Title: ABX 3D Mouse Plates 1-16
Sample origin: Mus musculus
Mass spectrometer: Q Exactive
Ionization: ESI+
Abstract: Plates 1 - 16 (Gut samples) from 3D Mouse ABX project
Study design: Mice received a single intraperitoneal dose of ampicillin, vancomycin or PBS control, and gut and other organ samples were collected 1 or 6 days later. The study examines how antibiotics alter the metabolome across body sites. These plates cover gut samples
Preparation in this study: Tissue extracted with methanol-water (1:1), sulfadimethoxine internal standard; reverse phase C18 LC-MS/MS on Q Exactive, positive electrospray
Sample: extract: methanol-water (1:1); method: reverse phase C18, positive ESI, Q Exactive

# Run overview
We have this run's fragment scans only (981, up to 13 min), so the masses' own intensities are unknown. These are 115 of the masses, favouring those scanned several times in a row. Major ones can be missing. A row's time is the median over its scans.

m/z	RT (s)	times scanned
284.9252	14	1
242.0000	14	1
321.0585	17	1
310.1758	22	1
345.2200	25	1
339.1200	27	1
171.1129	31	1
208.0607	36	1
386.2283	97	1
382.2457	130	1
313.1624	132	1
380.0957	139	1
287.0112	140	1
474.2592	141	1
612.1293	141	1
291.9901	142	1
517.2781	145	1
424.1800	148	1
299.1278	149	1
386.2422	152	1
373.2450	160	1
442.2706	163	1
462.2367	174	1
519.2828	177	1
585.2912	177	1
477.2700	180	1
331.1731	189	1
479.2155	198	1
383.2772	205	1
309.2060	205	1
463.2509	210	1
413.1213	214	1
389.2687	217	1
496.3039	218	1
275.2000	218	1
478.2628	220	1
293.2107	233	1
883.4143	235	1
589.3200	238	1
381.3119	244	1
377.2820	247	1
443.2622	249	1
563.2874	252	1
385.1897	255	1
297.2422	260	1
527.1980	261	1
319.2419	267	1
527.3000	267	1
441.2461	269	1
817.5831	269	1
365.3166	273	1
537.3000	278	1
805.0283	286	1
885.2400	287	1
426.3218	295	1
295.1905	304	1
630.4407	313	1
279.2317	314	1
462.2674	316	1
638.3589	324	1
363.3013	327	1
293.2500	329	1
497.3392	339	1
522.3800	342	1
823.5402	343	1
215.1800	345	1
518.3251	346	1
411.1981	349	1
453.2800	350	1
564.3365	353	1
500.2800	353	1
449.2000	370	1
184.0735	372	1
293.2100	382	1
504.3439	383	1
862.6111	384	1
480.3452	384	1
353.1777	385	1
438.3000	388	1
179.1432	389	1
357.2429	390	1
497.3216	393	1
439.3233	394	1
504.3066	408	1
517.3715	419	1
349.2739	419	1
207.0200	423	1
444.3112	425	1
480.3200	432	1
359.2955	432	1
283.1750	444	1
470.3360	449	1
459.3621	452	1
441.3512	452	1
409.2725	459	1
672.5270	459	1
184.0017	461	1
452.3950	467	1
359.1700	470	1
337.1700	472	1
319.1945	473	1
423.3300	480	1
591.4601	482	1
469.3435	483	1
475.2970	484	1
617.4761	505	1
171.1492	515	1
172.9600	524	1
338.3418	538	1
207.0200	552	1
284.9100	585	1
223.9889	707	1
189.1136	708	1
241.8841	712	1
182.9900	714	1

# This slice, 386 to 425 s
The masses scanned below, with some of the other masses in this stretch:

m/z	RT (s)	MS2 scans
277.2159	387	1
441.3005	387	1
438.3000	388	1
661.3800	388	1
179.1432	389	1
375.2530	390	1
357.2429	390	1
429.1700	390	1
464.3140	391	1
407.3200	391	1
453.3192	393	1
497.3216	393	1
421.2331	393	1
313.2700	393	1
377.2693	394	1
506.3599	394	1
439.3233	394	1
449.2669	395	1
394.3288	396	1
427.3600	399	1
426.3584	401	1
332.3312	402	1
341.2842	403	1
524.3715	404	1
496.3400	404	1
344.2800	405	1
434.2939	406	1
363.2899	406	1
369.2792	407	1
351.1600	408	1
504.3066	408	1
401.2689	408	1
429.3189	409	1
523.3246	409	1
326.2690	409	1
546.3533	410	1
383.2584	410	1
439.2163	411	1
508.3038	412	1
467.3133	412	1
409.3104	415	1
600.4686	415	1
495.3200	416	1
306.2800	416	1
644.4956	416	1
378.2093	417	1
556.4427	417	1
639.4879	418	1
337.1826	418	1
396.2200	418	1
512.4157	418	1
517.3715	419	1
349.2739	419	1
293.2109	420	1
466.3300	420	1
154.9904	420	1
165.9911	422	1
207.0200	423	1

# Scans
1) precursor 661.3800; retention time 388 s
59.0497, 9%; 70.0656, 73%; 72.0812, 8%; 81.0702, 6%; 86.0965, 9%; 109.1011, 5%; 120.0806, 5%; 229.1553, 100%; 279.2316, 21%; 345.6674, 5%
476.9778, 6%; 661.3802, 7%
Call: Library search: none. No formula scored well. Fragments with one fitting formula: 109.1011 C8H13+, 86.0965 C5H12N+, 81.0702 C6H9+, 72.0812 C4H10N+, 70.0656 C4H8N+, 59.0497 C3H7O+.

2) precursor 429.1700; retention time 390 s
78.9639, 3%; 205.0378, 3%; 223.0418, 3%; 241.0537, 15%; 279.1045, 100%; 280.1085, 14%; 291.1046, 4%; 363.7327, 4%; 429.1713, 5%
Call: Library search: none. Ranked ion formulas (unconfirmed): C19H29N2O7S+ 0.10.

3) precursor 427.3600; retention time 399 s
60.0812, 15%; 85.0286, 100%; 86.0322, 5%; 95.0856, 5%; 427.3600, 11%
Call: Composition C25H48NO4+; not identified further. What was isolated is the M+1 isotope of that ion.

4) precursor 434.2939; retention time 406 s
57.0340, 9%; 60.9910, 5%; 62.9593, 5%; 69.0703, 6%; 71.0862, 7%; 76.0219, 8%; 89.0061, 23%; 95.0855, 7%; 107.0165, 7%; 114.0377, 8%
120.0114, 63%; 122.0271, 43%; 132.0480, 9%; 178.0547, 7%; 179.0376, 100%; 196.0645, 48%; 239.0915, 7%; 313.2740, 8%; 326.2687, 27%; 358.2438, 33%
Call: C22H44NO5S+; most likely C22H43NO5S as [M+H]+. No structure assigned. Likely class: Carboxylic acids and derivatives.
Assigned peaks: 57.0340 = C3H5O+ | 69.0703 = C5H9+ | 71.0862 = C5H11+ | 76.0219 = C2H6NS+ | 89.0061 = C3H5OS+ | 95.0855 = C7H11+ | 107.0165 = C3H7O2S+ | 114.0377 = C5H8NS+ | 120.0114 = C3H6NO2S+ | 122.0271 = C3H8NO2S+ | 132.0480 = C5H10NOS+ | 179.0376 = C6H11O4S+ | 196.0645 = C6H14NO4S+ | 313.2740 = C19H37O3+ | 326.2687 = C19H36NO3+
Chance of each structure for C22H43NO5S [M+H]+: CCCCCCCCCCCCCCCC(=O)NC(CSCC(O)CO)C(=O)O: 50% | CCCCCCCCCCCCCCCC(=O)NC(CSC(CO)CO)C(=O)O: 9% | not listed: 41%

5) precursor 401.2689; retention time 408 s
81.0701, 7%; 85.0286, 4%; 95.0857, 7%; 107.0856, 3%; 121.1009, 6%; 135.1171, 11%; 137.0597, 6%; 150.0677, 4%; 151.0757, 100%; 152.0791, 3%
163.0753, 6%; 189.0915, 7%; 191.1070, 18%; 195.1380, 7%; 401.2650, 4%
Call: C25H37O4+; most likely C25H36O4 as [M+H]+. No structure assigned.
Assigned peaks: 81.0701 = C6H9+ | 95.0857 = C7H11+ | 121.1009 = C9H13+ | 135.1171 = C10H15+ | 137.0597 = C8H9O2+ | 151.0757 = C9H11O2+ | 163.0753 = C10H11O2+ | 189.0915 = C12H13O2+ | 191.1070 = C12H15O2+ | 195.1380 = C12H19O2+ | 401.2650 = C25H37O4+ precursor
Chance of each structure for C25H36O4 [M+H]+: 11'-carboxy-gamma-tocotrienol, CC(=CCCC1(C)CCc2cc(O)c(C)c(C)c2O1)CCC=C(C)CCC(=O)O: 51% | CCCOC(=O)C(C)=CCCC(C)=CCCC1(C)CCc2cc(O)cc(C)c2O1: 8% | not listed: 41%

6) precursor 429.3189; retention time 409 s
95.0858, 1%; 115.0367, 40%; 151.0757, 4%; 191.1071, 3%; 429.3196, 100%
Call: C22H46NaO6+; most likely C22H46O6 as [M+Na]+. No structure assigned.
Assigned peaks: 115.0367 = C3H8NaO3+ | 151.0757 = C9H11O2+ | 429.3196 = C22H46NaO6+ precursor

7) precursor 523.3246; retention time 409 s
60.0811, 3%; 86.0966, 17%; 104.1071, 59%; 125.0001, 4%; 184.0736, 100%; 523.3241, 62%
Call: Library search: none. No formula scored well. Fragments with one fitting formula: 104.1071 C5H14NO+, 86.0966 C5H12N+.

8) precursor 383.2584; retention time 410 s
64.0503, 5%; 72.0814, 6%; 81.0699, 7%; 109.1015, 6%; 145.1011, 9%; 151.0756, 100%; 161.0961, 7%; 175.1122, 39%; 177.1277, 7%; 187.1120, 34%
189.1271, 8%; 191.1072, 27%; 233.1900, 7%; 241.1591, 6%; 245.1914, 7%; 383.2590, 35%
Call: Ion formula probably C25H35O3+.
Assigned peaks: 81.0699 = C6H9+ | 109.1015 = C8H13+ | 145.1011 = C11H13+ | 151.0756 = C9H11O2+ | 161.0961 = C11H13O+ | 175.1122 = C12H15O+ | 177.1277 = C12H17O+ | 187.1120 = C13H15O+ | 189.1271 = C13H17O+ | 191.1072 = C12H15O2+ | 233.1900 = C16H25O+ | 241.1591 = C17H21O+ | 245.1914 = C17H25O+ | 383.2590 = C25H35O3+ precursor

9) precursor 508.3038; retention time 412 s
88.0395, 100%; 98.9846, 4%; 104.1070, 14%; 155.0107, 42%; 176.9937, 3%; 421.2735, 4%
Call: Ion formula probably C24H47NO8P+.
Assigned peaks: 88.0395 = C3H6NO2+ | 98.9846 = H4O4P+ | 104.1070 = C5H14NO+ | 155.0107 = C3H8O5P+

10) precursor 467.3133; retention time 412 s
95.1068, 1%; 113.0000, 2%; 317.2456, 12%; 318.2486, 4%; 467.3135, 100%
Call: Ion formula probably C28H44NaO4+.
Assigned peaks: 317.2456 = C19H34NaO2+ | 467.3135 = C28H44NaO4+ precursor

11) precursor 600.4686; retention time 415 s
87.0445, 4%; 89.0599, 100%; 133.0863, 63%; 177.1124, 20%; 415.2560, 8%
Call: [M+NH4]+ of C30H62O10; probably Polidocanol, CCCCCCCCCCCCOCCOCCOCCOCCOCCOCCOCCOCCOCCO or a near isomer. Likely class: Organooxygen compounds.
Assigned peaks: 87.0445 = C4H7O2+ | 89.0599 = C4H9O2+ | 133.0863 = C6H13O3+ | 177.1124 = C8H17O4+ | 415.2560 = C18H39O10+

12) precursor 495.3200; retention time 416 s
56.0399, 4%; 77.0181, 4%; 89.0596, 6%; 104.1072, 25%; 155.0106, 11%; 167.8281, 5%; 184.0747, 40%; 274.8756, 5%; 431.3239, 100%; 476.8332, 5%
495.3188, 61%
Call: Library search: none. No formula scored well. Fragments with one fitting formula: 104.1072 C5H14NO+, 89.0596 C4H9O2+.

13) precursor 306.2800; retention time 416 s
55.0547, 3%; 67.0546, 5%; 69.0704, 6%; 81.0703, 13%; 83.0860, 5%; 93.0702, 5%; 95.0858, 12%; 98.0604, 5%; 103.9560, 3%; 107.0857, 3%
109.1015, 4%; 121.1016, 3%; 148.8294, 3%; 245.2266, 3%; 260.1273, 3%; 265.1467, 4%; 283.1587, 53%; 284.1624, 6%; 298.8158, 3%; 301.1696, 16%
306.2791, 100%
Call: Ion formula probably C20H36NO+. A better scan would help confirm this.

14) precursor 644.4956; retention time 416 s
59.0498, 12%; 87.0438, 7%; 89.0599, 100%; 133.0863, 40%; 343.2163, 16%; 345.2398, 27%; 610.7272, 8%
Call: Tentatively CCCCCCCCCCCCOCCOCCOCCOCCOCCOCCOCCOCCOCCOCCO or a related isomer (C32H66O11, [M+NH4]+).
Assigned peaks: 59.0498 = C3H7O+ | 87.0438 = C4H7O2+ | 89.0599 = C4H9O2+ | 133.0863 = C6H13O3+

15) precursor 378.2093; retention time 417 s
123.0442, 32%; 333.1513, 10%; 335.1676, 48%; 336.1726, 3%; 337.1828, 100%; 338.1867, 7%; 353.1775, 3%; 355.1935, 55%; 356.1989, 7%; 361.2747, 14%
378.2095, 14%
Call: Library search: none. No formula scored well. Mass differences fit C2H7N to 333.1513. Fragments with one fitting formula: 123.0442 C7H7O2+.

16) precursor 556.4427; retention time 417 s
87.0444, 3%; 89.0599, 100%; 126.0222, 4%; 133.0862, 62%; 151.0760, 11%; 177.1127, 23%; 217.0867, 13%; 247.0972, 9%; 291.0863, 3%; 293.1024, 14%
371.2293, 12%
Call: [M+NH4]+ of C28H58O9; probably Octaethylene glycol monododecyl ether, CCCCCCCCCCCCOCCOCCOCCOCCOCCOCCOCCOCCO or a near isomer.
Assigned peaks: 89.0599 = C4H9O2+ | 133.0862 = C6H13O3+ | 151.0760 = C9H11O2+ | 177.1127 = C8H17O4+ | 371.2293 = C16H35O9+

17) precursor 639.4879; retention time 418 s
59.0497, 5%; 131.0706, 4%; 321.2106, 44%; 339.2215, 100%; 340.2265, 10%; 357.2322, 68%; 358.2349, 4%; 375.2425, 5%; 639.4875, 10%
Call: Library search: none. Ranked ion formulas (unconfirmed): C34H73O6P2+ 0.26. Fragments with one fitting formula: 59.0497 C3H7O+.

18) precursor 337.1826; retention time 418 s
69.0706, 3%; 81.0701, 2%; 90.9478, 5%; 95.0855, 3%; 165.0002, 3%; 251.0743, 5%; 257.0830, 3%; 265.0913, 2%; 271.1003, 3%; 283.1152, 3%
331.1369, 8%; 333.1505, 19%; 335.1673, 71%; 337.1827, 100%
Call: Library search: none. Ranked ion formulas (unconfirmed): C19H29O3S+ 0.28.

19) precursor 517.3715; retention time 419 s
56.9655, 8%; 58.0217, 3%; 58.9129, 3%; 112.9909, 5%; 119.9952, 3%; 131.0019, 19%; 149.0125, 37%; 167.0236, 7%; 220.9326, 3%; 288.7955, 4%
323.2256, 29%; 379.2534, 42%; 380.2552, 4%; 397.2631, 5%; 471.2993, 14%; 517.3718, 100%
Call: Composition C26H54NaO8+; not identified further. Another ion of the same compound would help confirm this. Some main peaks are unassigned, so the spectrum may be mixed.

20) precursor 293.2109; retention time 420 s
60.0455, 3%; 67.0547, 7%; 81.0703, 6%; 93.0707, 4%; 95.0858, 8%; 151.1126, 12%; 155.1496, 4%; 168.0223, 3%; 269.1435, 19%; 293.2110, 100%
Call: Ion formula probably C18H29O3+.
Assigned peaks: 67.0547 = C5H7+ | 81.0703 = C6H9+ | 93.0707 = C7H9+ | 95.0858 = C7H11+ | 151.1126 = C10H15O+ | 293.2110 = C18H29O3+ precursor

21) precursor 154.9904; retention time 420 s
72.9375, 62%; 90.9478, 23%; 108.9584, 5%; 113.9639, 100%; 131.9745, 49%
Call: Reads as inorganic or metal-containing ion.

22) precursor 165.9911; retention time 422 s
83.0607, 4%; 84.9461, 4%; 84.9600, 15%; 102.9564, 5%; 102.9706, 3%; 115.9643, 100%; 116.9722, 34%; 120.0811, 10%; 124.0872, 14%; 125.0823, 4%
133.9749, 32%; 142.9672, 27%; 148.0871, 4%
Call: Reads as inorganic or metal-containing ion.

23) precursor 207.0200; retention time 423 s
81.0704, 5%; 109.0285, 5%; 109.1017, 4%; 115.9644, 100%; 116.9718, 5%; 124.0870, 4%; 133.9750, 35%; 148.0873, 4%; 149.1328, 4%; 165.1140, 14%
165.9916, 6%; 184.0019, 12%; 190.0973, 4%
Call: Reads as inorganic or metal-containing ion. A better scan would help confirm this.

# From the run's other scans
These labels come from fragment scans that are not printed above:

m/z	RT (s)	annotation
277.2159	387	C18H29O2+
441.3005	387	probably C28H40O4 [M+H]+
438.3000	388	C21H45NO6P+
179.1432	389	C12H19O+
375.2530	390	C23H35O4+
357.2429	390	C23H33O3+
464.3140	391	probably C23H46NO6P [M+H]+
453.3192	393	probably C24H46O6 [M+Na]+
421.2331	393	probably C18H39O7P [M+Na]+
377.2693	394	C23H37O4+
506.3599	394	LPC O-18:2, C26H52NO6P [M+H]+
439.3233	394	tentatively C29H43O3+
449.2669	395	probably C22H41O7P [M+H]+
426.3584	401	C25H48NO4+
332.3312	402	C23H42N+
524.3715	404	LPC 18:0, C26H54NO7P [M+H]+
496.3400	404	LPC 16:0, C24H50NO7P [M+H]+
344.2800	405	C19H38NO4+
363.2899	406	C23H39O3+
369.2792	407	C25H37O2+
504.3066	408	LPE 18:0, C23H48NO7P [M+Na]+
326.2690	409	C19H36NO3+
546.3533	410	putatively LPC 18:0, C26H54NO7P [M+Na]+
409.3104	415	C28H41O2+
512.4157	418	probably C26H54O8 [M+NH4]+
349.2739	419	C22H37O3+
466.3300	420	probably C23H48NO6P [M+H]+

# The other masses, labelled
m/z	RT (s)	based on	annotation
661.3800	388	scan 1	no label
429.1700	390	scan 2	no label
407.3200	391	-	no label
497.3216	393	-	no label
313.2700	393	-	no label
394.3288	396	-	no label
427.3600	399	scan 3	perhaps an isotope peak of C25H48NO4+
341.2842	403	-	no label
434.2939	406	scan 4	probably C22H43NO5S [M+H]+
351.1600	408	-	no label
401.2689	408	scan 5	probably C25H36O4 [M+H]+
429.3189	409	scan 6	probably C22H46O6 [M+Na]+
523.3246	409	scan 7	no label
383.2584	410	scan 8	tentatively C25H35O3+
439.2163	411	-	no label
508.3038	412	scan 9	tentatively C24H47NO8P+
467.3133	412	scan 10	tentatively C28H44NaO4+
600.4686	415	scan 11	likely Polidocanol or an isomer, C30H62O10 [M+NH4]+, usually a lab contaminant
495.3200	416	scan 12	no label
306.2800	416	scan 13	tentatively C20H36NO+
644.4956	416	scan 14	tentatively CCCCCCCCCCCCOCCOCCOCCOCCOCCOCCOCCOCCOCCOCCO or an isomer, C32H66O11 [M+NH4]+, usually a lab contaminant
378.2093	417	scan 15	no label
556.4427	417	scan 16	likely Octaethylene glycol monododecyl ether or an isomer, C28H58O9 [M+NH4]+, usually a lab contaminant
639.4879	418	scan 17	no label
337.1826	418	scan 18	no label
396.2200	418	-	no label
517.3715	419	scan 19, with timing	probably [M+Na]+ of the molecule that gives 512.4157 (C26H54O8)
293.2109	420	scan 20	tentatively C18H29O3+
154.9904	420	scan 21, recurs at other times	probably an inorganic or metal-containing ion (perhaps background, or a peak's tail)
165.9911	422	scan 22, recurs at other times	probably an inorganic or metal-containing ion (perhaps background, or a peak's tail)
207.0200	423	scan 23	probably an inorganic or metal-containing ion

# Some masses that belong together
- At 418 s, 2 masses probably come from one molecule, C26H54O8: 512.4157 [M+NH4]+ and 517.3715 [M+Na]+.